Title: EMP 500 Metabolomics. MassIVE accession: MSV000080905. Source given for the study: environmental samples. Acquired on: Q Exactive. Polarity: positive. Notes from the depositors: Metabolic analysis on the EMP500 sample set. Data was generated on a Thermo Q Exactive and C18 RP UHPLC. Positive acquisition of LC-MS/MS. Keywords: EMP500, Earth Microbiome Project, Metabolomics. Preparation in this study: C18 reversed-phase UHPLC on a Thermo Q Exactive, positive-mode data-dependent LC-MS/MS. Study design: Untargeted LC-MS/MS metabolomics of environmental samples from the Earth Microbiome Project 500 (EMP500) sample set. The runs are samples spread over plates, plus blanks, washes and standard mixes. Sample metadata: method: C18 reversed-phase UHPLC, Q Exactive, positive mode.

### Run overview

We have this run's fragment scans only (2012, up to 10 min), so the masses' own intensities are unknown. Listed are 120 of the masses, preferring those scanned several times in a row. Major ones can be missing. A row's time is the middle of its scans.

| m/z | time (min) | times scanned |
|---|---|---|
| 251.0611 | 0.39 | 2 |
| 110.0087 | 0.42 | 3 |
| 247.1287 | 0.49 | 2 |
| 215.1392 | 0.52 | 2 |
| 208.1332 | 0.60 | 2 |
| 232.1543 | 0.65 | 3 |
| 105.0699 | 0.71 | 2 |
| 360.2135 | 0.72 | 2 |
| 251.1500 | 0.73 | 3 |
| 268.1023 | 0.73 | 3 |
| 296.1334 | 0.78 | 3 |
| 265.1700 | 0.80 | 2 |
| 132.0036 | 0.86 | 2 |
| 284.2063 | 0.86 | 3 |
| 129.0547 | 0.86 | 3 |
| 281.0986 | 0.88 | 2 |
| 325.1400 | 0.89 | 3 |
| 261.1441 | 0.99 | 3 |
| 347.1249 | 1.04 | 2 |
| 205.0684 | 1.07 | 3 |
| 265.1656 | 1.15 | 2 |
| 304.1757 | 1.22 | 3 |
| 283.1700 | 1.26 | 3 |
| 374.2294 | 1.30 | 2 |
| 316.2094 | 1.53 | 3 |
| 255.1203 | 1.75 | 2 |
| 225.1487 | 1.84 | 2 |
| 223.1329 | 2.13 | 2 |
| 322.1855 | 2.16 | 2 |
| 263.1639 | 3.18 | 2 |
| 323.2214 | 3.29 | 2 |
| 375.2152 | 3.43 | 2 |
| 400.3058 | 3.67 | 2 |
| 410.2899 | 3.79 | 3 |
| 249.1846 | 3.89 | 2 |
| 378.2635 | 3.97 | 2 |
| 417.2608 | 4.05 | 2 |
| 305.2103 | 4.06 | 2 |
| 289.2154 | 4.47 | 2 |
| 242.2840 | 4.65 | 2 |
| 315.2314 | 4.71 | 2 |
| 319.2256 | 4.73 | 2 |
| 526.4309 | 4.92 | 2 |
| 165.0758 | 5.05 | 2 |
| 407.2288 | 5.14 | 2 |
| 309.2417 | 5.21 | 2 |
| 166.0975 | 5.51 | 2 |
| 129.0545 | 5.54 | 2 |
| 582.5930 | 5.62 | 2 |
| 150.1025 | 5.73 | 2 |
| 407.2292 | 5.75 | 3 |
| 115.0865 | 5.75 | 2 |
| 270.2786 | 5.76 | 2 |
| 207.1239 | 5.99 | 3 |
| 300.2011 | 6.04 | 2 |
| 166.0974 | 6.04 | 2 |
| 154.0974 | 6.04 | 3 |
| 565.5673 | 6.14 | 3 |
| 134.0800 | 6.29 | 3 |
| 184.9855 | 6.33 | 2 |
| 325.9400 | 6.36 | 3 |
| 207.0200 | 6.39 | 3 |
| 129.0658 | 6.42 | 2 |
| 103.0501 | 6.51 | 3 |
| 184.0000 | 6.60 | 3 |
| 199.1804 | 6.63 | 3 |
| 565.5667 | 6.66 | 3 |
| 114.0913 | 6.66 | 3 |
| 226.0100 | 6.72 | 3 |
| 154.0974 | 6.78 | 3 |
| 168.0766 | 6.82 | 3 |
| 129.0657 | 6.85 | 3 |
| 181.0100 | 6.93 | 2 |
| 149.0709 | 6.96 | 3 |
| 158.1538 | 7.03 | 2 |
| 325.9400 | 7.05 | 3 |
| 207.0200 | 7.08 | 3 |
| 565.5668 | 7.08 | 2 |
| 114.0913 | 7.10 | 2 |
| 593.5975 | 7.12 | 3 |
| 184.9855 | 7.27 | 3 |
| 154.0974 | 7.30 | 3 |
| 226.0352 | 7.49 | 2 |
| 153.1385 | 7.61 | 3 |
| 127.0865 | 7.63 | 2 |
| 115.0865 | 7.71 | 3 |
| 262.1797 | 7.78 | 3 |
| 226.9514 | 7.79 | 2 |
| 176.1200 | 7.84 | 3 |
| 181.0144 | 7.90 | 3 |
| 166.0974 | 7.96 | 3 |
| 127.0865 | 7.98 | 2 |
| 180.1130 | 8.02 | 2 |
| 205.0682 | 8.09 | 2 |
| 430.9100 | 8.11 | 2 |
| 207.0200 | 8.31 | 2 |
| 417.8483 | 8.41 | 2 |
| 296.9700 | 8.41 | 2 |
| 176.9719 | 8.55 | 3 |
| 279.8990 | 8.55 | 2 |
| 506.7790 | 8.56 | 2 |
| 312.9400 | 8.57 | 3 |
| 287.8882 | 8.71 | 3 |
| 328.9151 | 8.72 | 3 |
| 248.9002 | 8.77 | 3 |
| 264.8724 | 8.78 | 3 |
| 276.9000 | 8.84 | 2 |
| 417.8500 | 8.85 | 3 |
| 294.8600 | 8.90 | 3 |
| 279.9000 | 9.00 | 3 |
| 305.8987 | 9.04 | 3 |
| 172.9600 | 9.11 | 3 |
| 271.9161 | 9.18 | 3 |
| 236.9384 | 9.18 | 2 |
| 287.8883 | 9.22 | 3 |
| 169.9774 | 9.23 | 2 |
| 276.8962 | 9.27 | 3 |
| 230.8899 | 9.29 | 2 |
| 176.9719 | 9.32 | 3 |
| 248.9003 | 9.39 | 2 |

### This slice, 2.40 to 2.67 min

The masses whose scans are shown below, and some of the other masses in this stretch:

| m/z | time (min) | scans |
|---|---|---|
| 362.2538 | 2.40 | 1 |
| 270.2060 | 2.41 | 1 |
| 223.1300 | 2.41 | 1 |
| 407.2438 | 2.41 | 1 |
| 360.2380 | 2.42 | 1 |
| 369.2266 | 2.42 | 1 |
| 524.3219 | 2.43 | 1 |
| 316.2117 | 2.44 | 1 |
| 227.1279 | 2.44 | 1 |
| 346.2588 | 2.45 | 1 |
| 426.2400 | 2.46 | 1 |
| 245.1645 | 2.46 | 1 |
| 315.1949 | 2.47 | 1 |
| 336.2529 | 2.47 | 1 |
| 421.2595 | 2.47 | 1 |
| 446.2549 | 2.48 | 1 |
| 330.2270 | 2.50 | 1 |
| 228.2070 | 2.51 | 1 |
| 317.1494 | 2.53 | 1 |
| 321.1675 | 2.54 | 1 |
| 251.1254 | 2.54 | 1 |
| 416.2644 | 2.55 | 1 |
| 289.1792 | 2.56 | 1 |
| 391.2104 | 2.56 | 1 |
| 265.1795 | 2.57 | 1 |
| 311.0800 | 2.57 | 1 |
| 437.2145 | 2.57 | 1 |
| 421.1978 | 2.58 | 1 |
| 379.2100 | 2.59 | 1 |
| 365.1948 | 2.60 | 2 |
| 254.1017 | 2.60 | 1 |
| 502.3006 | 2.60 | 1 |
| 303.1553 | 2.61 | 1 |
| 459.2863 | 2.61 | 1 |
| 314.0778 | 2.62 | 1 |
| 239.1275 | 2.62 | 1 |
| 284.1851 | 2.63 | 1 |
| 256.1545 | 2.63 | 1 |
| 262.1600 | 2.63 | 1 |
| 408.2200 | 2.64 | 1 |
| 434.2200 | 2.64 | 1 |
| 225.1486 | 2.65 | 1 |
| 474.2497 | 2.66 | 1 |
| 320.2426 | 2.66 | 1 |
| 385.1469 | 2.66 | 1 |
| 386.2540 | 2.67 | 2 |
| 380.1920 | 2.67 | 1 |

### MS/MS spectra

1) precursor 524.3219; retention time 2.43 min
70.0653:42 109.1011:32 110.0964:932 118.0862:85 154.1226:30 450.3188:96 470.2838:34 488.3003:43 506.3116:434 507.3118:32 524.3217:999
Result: Likely formula C28H45NO8 ([M+H]+, ion C28H46NO8+).
Peak formulas, by exact mass: m/z 70.0653 C4H8N+ | m/z 110.0964 C7H12N+ | m/z 118.0862 C5H12NO2+ | m/z 488.3003 C28H42NO6+ | m/z 506.3116 C28H44NO7+ | m/z 524.3217 C28H46NO8+ precursor

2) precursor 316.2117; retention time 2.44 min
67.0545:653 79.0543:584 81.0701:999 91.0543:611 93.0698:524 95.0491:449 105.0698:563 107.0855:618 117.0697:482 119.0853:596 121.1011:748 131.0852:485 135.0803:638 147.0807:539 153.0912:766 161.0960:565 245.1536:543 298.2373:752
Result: The ion is C16H30NO5+.
Peak formulas, by exact mass: m/z 67.0545 C5H7+ | m/z 79.0543 C6H7+ | m/z 81.0701 C6H9+ | m/z 91.0543 C7H7+ | m/z 93.0698 C7H9+ | m/z 95.0491 C6H7O+ | m/z 105.0698 C8H9+ | m/z 107.0855 C8H11+ | m/z 117.0697 C9H9+ | m/z 119.0853 C9H11+ | m/z 121.1011 C9H13+ | m/z 131.0852 C10H11+ | m/z 135.0803 C9H11O+ | m/z 147.0807 C10H11O+ | m/z 153.0912 C9H13O2+ | m/z 161.0960 C11H13O+ | m/z 245.1536 C16H21O2+

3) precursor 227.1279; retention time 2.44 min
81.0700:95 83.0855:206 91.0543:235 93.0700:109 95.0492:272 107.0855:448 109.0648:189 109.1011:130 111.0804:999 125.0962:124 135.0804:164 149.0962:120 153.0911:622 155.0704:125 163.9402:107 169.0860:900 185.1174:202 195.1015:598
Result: The ion is C12H19O4+. Class: Keto acids and derivatives.
Peak formulas, by exact mass: m/z 81.0700 C6H9+ | m/z 83.0855 C6H11+ | m/z 91.0543 C7H7+ | m/z 93.0700 C7H9+ | m/z 95.0492 C6H7O+ | m/z 107.0855 C8H11+ | m/z 109.0648 C7H9O+ | m/z 109.1011 C8H13+ | m/z 111.0804 C7H11O+ | m/z 125.0962 C8H13O+ | m/z 135.0804 C9H11O+ | m/z 149.0962 C10H13O+ | m/z 153.0911 C9H13O2+ | m/z 155.0704 C8H11O3+ | m/z 169.0860 C9H13O3+ | m/z 185.1174 C10H17O3+ | m/z 195.1015 C11H15O3+

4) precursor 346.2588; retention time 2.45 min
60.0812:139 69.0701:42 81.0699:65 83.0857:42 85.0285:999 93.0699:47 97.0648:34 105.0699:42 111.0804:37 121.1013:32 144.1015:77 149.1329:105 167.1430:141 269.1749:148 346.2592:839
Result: Fragments are those of a acylcarnitine. Mass fits CAR 11:0;O, C18H35NO5, as [M+H]+.
Peak formulas, by exact mass: m/z 60.0812 C3H10N+ | m/z 69.0701 C5H9+ | m/z 81.0699 C6H9+ | m/z 83.0857 C6H11+ | m/z 85.0285 C4H5O2+ | m/z 93.0699 C7H9+ | m/z 105.0699 C8H9+ | m/z 144.1015 C7H14NO2+ | m/z 149.1329 C11H17+ | m/z 167.1430 C11H19O+ | m/z 269.1749 C15H25O4+ | m/z 346.2592 C18H36NO5+ precursor

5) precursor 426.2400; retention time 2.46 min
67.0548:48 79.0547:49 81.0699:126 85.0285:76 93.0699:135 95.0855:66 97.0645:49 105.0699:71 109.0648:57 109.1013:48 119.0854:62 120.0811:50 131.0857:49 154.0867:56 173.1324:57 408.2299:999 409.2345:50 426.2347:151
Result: Tentative composition C23H37ClNO4+.
Possible structures for C23H36ClNO4 [M+H]+ (probability): CC(=CCC1CCCC2(CCCC2C(C)C=CC(O)C=C(Cl)CCO)N1)C(=O)O: 12% | something else: 88%
Peak formulas, by exact mass: m/z 67.0548 C5H7+ | m/z 79.0547 C6H7+ | m/z 81.0699 C6H9+ | m/z 85.0285 C4H5O2+ | m/z 93.0699 C7H9+ | m/z 95.0855 C7H11+ | m/z 97.0645 C6H9O+ | m/z 105.0699 C8H9+ | m/z 109.0648 C7H9O+ | m/z 109.1013 C8H13+ | m/z 119.0854 C9H11+ | m/z 120.0811 C8H10N+ | m/z 131.0857 C10H11+ | m/z 154.0867 C8H12NO2+ | m/z 173.1324 C13H17+ | m/z 408.2299 C23H35ClNO3+

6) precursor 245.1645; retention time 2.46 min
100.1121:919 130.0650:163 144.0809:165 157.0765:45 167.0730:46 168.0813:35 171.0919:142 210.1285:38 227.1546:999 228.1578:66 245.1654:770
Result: Likely formula C15H20N2O ([M+H]+, ion C15H21N2O+).
Possible structures for C15H20N2O [M+H]+ (probability): 1-(1H-indol-3-yl)-2-(3-methylbutylamino)ethanone, CC(C)CCNCC(=O)c1c[nH]c2ccccc12: 50% | 1-(1H-indol-3-yl)-2-(pentylamino)ethanone, CCCCCNCC(=O)c1c[nH]c2ccccc12: 19% | something else: 31%
Peak formulas, by exact mass: m/z 100.1121 C6H14N+ | m/z 130.0650 C9H8N+ | m/z 144.0809 C10H10N+ | m/z 157.0765 C10H9N2+ | m/z 171.0919 C11H11N2+ | m/z 227.1546 C15H19N2+ | m/z 245.1654 C15H21N2O+ precursor

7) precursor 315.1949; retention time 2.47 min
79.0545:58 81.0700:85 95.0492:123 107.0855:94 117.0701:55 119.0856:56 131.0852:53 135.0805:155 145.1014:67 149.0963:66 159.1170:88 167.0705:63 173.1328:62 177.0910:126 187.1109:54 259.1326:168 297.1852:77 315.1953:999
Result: The ion is C20H27O3+.
Peak formulas, by exact mass: m/z 79.0545 C6H7+ | m/z 81.0700 C6H9+ | m/z 95.0492 C6H7O+ | m/z 107.0855 C8H11+ | m/z 117.0701 C9H9+ | m/z 119.0856 C9H11+ | m/z 131.0852 C10H11+ | m/z 135.0805 C9H11O+ | m/z 145.1014 C11H13+ | m/z 149.0963 C10H13O+ | m/z 159.1170 C12H15+ | m/z 167.0705 C9H11O3+ | m/z 173.1328 C13H17+ | m/z 177.0910 C11H13O2+ | m/z 187.1109 C13H15O+ | m/z 259.1326 C16H19O3+ | m/z 297.1852 C20H25O2+ | m/z 315.1953 C20H27O3+ precursor

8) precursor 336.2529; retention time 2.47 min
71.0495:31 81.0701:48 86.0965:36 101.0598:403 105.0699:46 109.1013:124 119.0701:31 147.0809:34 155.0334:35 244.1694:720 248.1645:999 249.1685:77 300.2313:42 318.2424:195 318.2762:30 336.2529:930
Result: Likely formula C20H33NO3 ([M+H]+, ion C20H34NO3+).
Peak formulas, by exact mass: m/z 81.0701 C6H9+ | m/z 101.0598 C5H9O2+ | m/z 105.0699 C8H9+ | m/z 109.1013 C8H13+ | m/z 248.1645 C15H22NO2+ | m/z 300.2313 C20H30NO+ | m/z 318.2424 C20H32NO2+ | m/z 336.2529 C20H34NO3+ precursor

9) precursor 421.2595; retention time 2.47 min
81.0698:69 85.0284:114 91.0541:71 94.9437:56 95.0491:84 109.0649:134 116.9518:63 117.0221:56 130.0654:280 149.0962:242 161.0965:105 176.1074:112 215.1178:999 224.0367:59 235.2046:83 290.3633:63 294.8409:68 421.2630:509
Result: Likely formula C25H32N4O2 ([M+H]+, ion C25H33N4O2+).
Peak formulas, by exact mass: m/z 81.0698 C6H9+ | m/z 85.0284 C4H5O2+ | m/z 91.0541 C7H7+ | m/z 95.0491 C6H7O+ | m/z 109.0649 C7H9O+ | m/z 130.0654 C9H8N+ | m/z 149.0962 C10H13O+ | m/z 161.0965 C11H13O+ | m/z 176.1074 C11H14NO+ | m/z 215.1178 C13H15N2O+ | m/z 421.2630 C25H33N4O2+ precursor

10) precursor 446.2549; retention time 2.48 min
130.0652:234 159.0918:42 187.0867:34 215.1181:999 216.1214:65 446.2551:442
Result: The ion is C26H32N5O2+. Class: Indoles and derivatives.
Peak formulas, by exact mass: m/z 130.0652 C9H8N+ | m/z 159.0918 C10H11N2+ | m/z 215.1181 C13H15N2O+ | m/z 446.2551 C26H32N5O2+ precursor

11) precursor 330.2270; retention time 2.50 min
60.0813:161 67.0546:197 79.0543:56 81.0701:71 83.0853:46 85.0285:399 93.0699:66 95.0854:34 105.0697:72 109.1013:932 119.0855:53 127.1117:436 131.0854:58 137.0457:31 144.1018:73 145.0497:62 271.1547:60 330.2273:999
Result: acylcarnitine; CAR 10:1;O; C17H31NO5; [M+H]+.
Peak formulas, by exact mass: m/z 60.0813 C3H10N+ | m/z 67.0546 C5H7+ | m/z 79.0543 C6H7+ | m/z 81.0701 C6H9+ | m/z 83.0853 C6H11+ | m/z 85.0285 C4H5O2+ | m/z 93.0699 C7H9+ | m/z 105.0697 C8H9+ | m/z 109.1013 C8H13+ | m/z 119.0855 C9H11+ | m/z 127.1117 C8H15O+ | m/z 131.0854 C10H11+ | m/z 144.1018 C7H14NO2+ | m/z 145.0497 C6H9O4+ | m/z 271.1547 C14H23O5+ | m/z 330.2273 C17H32NO5+ precursor

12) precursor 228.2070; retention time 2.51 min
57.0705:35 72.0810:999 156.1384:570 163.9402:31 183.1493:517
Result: The ion is C12H26N3O+.
Peak formulas, by exact mass: m/z 72.0810 C4H10N+ | m/z 156.1384 C9H18NO+ | m/z 183.1493 C10H19N2O+

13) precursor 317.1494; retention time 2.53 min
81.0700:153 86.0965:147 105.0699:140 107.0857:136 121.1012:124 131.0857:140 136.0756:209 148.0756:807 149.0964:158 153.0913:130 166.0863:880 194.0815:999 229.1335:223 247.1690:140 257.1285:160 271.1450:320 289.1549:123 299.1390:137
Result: The ion is C17H21N2O4+.
Peak formulas, by exact mass: m/z 81.0700 C6H9+ | m/z 86.0965 C5H12N+ | m/z 105.0699 C8H9+ | m/z 107.0857 C8H11+ | m/z 121.1012 C9H13+ | m/z 131.0857 C10H11+ | m/z 136.0756 C8H10NO+ | m/z 148.0756 C9H10NO+ | m/z 149.0964 C10H13O+ | m/z 153.0913 C9H13O2+ | m/z 166.0863 C9H12NO2+ | m/z 194.0815 C10H12NO3+ | m/z 229.1335 C14H17N2O+ | m/z 257.1285 C15H17N2O2+ | m/z 271.1450 C16H19N2O2+ | m/z 289.1549 C16H21N2O3+ | m/z 299.1390 C17H19N2O3+

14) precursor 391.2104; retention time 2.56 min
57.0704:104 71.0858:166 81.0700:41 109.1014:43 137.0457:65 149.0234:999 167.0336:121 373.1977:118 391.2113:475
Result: Likely formula C20H32O6 ([M+Na]+, ion C20H32NaO6+). This scan alone may not settle the call.
Peak formulas, by exact mass: m/z 57.0704 C4H9+ | m/z 71.0858 C5H11+ | m/z 81.0700 C6H9+ | m/z 109.1014 C8H13+ | m/z 149.0234 C8H5O3+ | m/z 167.0336 C8H7O4+ | m/z 373.1977 C20H30NaO5+ | m/z 391.2113 C20H32NaO6+ precursor

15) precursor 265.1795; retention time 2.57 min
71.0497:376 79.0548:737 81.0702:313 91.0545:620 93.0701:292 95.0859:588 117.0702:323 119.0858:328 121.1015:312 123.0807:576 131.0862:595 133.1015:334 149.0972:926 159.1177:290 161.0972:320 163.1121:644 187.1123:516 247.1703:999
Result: The ion is C16H25O3+.
Possible structures for C16H24O3 [M+H]+ (probability): dinor-OPDA, CCC=CCC1C(=O)C=CC1CCCCCC(=O)O: 15% | something else: 85%
Peak formulas, by exact mass: m/z 71.0497 C4H7O+ | m/z 79.0548 C6H7+ | m/z 81.0702 C6H9+ | m/z 91.0545 C7H7+ | m/z 93.0701 C7H9+ | m/z 95.0859 C7H11+ | m/z 117.0702 C9H9+ | m/z 119.0858 C9H11+ | m/z 121.1015 C9H13+ | m/z 123.0807 C8H11O+ | m/z 131.0862 C10H11+ | m/z 133.1015 C10H13+ | m/z 159.1177 C12H15+ | m/z 163.1121 C11H15O+ | m/z 187.1123 C13H15O+ | m/z 247.1703 C16H23O2+

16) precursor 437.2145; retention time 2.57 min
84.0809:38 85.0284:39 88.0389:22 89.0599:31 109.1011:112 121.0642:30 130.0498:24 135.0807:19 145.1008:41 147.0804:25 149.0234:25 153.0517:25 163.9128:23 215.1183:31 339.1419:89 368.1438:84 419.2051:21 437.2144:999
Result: Likely formula C22H30N4O4 ([M+Na]+, ion C22H30N4NaO4+). This ion alone may not settle the call.
Peak formulas, by exact mass: m/z 84.0809 C5H10N+ | m/z 85.0284 C4H5O2+ | m/z 88.0389 C3H6NO2+ | m/z 109.1011 C8H13+ | m/z 121.0642 C8H9O+ | m/z 130.0498 C5H8NO3+ | m/z 135.0807 C9H11O+ | m/z 145.1008 C11H13+ | m/z 147.0804 C10H11O+ | m/z 149.0234 C8H5O3+ | m/z 153.0517 C6H10NaO3+ | m/z 215.1183 C13H15N2O+ | m/z 339.1419 C16H20N4NaO3+ | m/z 368.1438 C17H21N4NaO4+• | m/z 419.2051 C22H28N4NaO3+ | m/z 437.2144 C22H30N4NaO4+ precursor

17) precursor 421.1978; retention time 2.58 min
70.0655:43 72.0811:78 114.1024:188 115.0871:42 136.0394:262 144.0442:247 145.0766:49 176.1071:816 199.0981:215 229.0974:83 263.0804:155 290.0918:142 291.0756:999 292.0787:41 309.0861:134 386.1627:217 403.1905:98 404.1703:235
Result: Precursor loses NH3 to 404.1703, H2O + NH3 to 386.1627. Low-mass fragments fit 114.1024 C5H12N3+, 72.0811 C4H10N+. Ranked ion formulas (unconfirmed): C22H25N6O3+ 0.48.

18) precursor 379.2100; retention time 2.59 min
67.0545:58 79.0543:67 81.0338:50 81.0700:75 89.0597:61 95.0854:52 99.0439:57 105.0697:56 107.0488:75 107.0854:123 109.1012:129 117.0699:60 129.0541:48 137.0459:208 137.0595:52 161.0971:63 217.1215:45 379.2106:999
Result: Low-mass fragments fit 117.0699 C9H9+, 109.1012 C8H13+, 107.0854 C8H11+, 105.0697 C8H9+, 95.0854 C7H11+, 89.0597 C4H9O2+, 81.0700 C6H9+, 81.0338 C5H5O+, 79.0543 C6H7+, 67.0545 C5H7+.

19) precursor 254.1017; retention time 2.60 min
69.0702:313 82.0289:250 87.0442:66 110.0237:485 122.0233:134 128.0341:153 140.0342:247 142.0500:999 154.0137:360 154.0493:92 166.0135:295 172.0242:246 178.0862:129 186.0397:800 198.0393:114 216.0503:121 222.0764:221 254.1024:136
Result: Likely formula C12H15NO5 ([M+H]+, ion C12H16NO5+).
Peak formulas, by exact mass: m/z 69.0702 C5H9+ | m/z 82.0289 C4H4NO+ | m/z 87.0442 C4H7O2+ | m/z 110.0237 C5H4NO2+ | m/z 122.0233 C6H4NO2+ | m/z 128.0341 C5H6NO3+ | m/z 140.0342 C6H6NO3+ | m/z 142.0500 C6H8NO3+ | m/z 154.0137 C6H4NO4+ | m/z 154.0493 C7H8NO3+ | m/z 166.0135 C7H4NO4+ | m/z 172.0242 C6H6NO5+ | m/z 178.0862 C10H12NO2+ | m/z 186.0397 C7H8NO5+ | m/z 198.0393 C8H8NO5+ | m/z 222.0764 C11H12NO4+ | m/z 254.1024 C12H16NO5+ precursor

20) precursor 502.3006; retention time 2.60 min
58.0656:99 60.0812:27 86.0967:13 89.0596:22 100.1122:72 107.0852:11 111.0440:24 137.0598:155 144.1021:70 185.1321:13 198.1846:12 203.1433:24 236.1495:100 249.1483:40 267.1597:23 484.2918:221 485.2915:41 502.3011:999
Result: Tentative composition C25H44NO9+.
Peak formulas, by exact mass: m/z 58.0656 C3H8N+ | m/z 60.0812 C3H10N+ | m/z 86.0967 C5H12N+ | m/z 89.0596 C4H9O2+ | m/z 100.1122 C6H14N+ | m/z 107.0852 C8H11+ | m/z 111.0440 C6H7O2+ | m/z 137.0598 C8H9O2+ | m/z 144.1021 C7H14NO2+ | m/z 185.1321 C14H17+ | m/z 198.1846 C12H24NO+ | m/z 203.1433 C14H19O+ | m/z 236.1495 C10H22NO5+ | m/z 249.1483 C15H21O3+ | m/z 267.1597 C15H23O4+ | m/z 484.2918 C25H42NO8+ | m/z 502.3011 C25H44NO9+ precursor

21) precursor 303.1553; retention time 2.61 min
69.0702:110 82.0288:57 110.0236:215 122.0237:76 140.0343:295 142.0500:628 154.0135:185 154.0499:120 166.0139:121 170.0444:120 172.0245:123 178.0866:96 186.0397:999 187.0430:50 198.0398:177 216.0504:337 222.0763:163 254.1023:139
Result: Tentative composition C13H23N2O6+.
Peak formulas, by exact mass: m/z 69.0702 C5H9+ | m/z 82.0288 C4H4NO+ | m/z 110.0236 C5H4NO2+ | m/z 122.0237 C6H4NO2+ | m/z 140.0343 C6H6NO3+ | m/z 142.0500 C6H8NO3+ | m/z 154.0135 C6H4NO4+ | m/z 154.0499 C7H8NO3+ | m/z 166.0139 C7H4NO4+ | m/z 170.0444 C7H8NO4+ | m/z 172.0245 C6H6NO5+ | m/z 178.0866 C10H12NO2+ | m/z 186.0397 C7H8NO5+ | m/z 216.0504 C8H10NO6+ | m/z 222.0763 C11H12NO4+ | m/z 254.1023 C12H16NO5+

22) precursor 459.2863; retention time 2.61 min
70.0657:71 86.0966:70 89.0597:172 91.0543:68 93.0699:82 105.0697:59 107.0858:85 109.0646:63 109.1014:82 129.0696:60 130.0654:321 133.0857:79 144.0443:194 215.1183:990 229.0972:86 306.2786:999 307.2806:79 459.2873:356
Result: Low-mass fragments fit 130.0654 C9H8N+, 129.0696 C10H9+, 109.1014 C8H13+, 107.0858 C8H11+, 105.0697 C8H9+, 93.0699 C7H9+, 91.0543 C7H7+, 89.0597 C4H9O2+, 86.0966 C5H12N+, 70.0657 C4H8N+. Ranked ion formulas (unconfirmed): C26H39N2O5+ 0.17.

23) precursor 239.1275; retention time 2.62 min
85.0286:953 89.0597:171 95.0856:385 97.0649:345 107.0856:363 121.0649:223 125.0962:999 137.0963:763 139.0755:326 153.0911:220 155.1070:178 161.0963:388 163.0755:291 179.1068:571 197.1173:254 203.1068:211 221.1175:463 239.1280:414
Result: The ion is C13H19O4+. This scan alone may not settle the call.
Peak formulas, by exact mass: m/z 85.0286 C4H5O2+ | m/z 89.0597 C4H9O2+ | m/z 95.0856 C7H11+ | m/z 97.0649 C6H9O+ | m/z 107.0856 C8H11+ | m/z 121.0649 C8H9O+ | m/z 125.0962 C8H13O+ | m/z 137.0963 C9H13O+ | m/z 139.0755 C8H11O2+ | m/z 153.0911 C9H13O2+ | m/z 155.1070 C9H15O2+ | m/z 161.0963 C11H13O+ | m/z 163.0755 C10H11O2+ | m/z 179.1068 C11H15O2+ | m/z 197.1173 C11H17O3+ | m/z 203.1068 C13H15O2+ | m/z 221.1175 C13H17O3+ | m/z 239.1280 C13H19O4+ precursor

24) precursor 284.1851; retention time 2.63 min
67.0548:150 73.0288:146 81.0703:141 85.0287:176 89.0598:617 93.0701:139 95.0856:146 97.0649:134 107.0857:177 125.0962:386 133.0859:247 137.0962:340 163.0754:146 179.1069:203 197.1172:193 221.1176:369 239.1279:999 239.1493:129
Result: Tentative composition C15H26NO4+.
Peak formulas, by exact mass: m/z 67.0548 C5H7+ | m/z 73.0288 C3H5O2+ | m/z 81.0703 C6H9+ | m/z 85.0287 C4H5O2+ | m/z 93.0701 C7H9+ | m/z 95.0856 C7H11+ | m/z 97.0649 C6H9O+ | m/z 107.0857 C8H11+ | m/z 125.0962 C8H13O+ | m/z 137.0962 C9H13O+ | m/z 179.1069 C11H15O2+ | m/z 197.1172 C11H17O3+ | m/z 221.1176 C13H17O3+ | m/z 239.1279 C13H19O4+

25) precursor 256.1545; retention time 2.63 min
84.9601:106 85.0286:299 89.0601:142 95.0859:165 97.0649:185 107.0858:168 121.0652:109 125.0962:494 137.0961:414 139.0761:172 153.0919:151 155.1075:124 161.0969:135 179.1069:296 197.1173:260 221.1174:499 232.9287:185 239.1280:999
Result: Likely formula C13H18O4 ([M+NH4]+, ion C13H22NO4+).
Peak formulas, by exact mass: m/z 85.0286 C4H5O2+ | m/z 89.0601 C4H9O2+ | m/z 95.0859 C7H11+ | m/z 97.0649 C6H9O+ | m/z 107.0858 C8H11+ | m/z 121.0652 C8H9O+ | m/z 125.0962 C8H13O+ | m/z 137.0961 C9H13O+ | m/z 139.0761 C8H11O2+ | m/z 153.0919 C9H13O2+ | m/z 155.1075 C9H15O2+ | m/z 161.0969 C11H13O+ | m/z 179.1069 C11H15O2+ | m/z 197.1173 C11H17O3+ | m/z 221.1174 C13H17O3+ | m/z 239.1280 C13H19O4+

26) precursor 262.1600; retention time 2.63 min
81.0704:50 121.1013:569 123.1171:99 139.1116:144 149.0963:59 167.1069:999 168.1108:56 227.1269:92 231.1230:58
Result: Low-mass fragments fit 123.1171 C9H15+.

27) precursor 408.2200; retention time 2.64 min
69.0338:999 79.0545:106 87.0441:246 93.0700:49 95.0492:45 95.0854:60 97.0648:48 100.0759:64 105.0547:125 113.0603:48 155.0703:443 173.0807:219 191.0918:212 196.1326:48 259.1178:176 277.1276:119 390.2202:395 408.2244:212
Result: Likely formula C18H30O9 ([M+NH4]+, ion C18H34NO9+). Class: Carboxylic acids and derivatives.
Possible structures for C18H30O9 [M+NH4]+ (probability): CCOC(=O)CC(C)OC(=O)CC(C)OC(=O)CC(C)OC(=O)CC(C)O (in silico): 21% | something else: 79%
Peak formulas, by exact mass: m/z 69.0338 C4H5O+ | m/z 79.0545 C6H7+ | m/z 87.0441 C4H7O2+ | m/z 93.0700 C7H9+ | m/z 95.0492 C6H7O+ | m/z 95.0854 C7H11+ | m/z 97.0648 C6H9O+ | m/z 105.0547 C4H9O3+ | m/z 113.0603 C6H9O2+ | m/z 155.0703 C8H11O3+ | m/z 173.0807 C8H13O4+ | m/z 191.0918 C8H15O5+ | m/z 196.1326 C11H18NO2+ | m/z 259.1178 C12H19O6+ | m/z 277.1276 C12H21O7+ | m/z 408.2244 C18H34NO9+ precursor

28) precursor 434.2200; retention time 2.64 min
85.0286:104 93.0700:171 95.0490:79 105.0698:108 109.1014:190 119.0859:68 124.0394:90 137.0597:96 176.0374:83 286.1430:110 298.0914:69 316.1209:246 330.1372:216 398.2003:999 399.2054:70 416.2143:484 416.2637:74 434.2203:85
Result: Precursor loses 2 H2O to 398.2003. Low-mass fragments fit 119.0859 C9H11+, 109.1014 C8H13+, 105.0698 C8H9+, 93.0700 C7H9+, 85.0286 C4H5O2+.

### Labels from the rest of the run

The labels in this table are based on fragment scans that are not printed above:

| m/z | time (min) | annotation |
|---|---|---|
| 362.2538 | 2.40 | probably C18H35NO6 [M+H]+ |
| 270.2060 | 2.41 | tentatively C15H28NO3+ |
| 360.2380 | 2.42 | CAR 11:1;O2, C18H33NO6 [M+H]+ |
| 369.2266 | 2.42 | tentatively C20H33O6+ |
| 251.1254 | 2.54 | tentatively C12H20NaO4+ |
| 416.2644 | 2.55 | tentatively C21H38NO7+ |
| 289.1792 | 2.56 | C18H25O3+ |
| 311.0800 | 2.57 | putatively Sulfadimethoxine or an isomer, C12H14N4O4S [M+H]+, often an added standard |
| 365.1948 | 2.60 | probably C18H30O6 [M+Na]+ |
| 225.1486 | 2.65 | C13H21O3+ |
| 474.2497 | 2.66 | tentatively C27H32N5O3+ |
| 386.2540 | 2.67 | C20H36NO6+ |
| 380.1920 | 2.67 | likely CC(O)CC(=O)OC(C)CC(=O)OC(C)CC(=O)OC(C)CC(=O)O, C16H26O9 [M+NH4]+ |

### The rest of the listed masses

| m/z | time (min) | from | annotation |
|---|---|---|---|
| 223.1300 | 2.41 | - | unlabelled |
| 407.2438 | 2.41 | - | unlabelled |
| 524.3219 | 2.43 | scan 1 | probably C28H45NO8 [M+H]+ |
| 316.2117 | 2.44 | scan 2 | C16H30NO5+ |
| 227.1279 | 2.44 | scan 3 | C12H19O4+ |
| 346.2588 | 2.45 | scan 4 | CAR 11:0;O, C18H35NO5 [M+H]+ |
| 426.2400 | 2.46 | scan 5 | tentatively C23H37ClNO4+ |
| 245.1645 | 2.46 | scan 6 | probably C15H20N2O [M+H]+ |
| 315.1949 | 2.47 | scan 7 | C20H27O3+ |
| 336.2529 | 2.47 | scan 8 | probably C20H33NO3 [M+H]+ |
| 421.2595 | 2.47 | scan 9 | probably C25H32N4O2 [M+H]+ |
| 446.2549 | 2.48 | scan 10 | C26H32N5O2+ |
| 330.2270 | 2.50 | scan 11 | CAR 10:1;O, C17H31NO5 [M+H]+ |
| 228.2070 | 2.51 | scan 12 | C12H26N3O+ |
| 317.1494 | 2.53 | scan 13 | C17H21N2O4+ |
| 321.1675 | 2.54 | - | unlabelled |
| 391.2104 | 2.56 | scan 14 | probably C20H32O6 [M+Na]+ |
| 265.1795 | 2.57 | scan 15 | C16H25O3+ |
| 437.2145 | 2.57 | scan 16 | probably C22H30N4O4 [M+Na]+ |
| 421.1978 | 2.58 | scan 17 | unlabelled |
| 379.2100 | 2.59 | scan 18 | unlabelled |
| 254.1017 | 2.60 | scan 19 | probably C12H15NO5 [M+H]+ |
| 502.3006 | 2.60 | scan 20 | tentatively C25H44NO9+ |
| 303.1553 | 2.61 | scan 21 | tentatively C13H23N2O6+ |
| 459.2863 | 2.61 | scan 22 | unlabelled |
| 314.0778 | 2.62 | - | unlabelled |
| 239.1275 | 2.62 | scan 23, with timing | probably [M+H]+ of the molecule that gives 256.1545 (C13H18O4) |
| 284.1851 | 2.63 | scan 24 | tentatively C15H26NO4+ |
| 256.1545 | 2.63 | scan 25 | probably C13H18O4 [M+NH4]+ |
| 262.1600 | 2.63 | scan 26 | unlabelled |
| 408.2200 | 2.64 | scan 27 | probably C18H30O9 [M+NH4]+ |
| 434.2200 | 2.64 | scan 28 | unlabelled |
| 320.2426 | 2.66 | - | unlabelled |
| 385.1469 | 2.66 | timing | probably [M+Na]+ of the molecule that gives 380.1920 (C16H26O9) |

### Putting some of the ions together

- At 2.63 min, 2 masses probably come from one molecule, C13H18O4: 256.1545 [M+NH4]+ and 239.1275 [M+H]+.
- At 2.67 min, 2 masses probably come from one molecule, likely CC(O)CC(=O)OC(C)CC(=O)OC(C)CC(=O)OC(C)CC(=O)O (C16H26O9): 380.1920 [M+NH4]+ and 385.1469 [M+Na]+.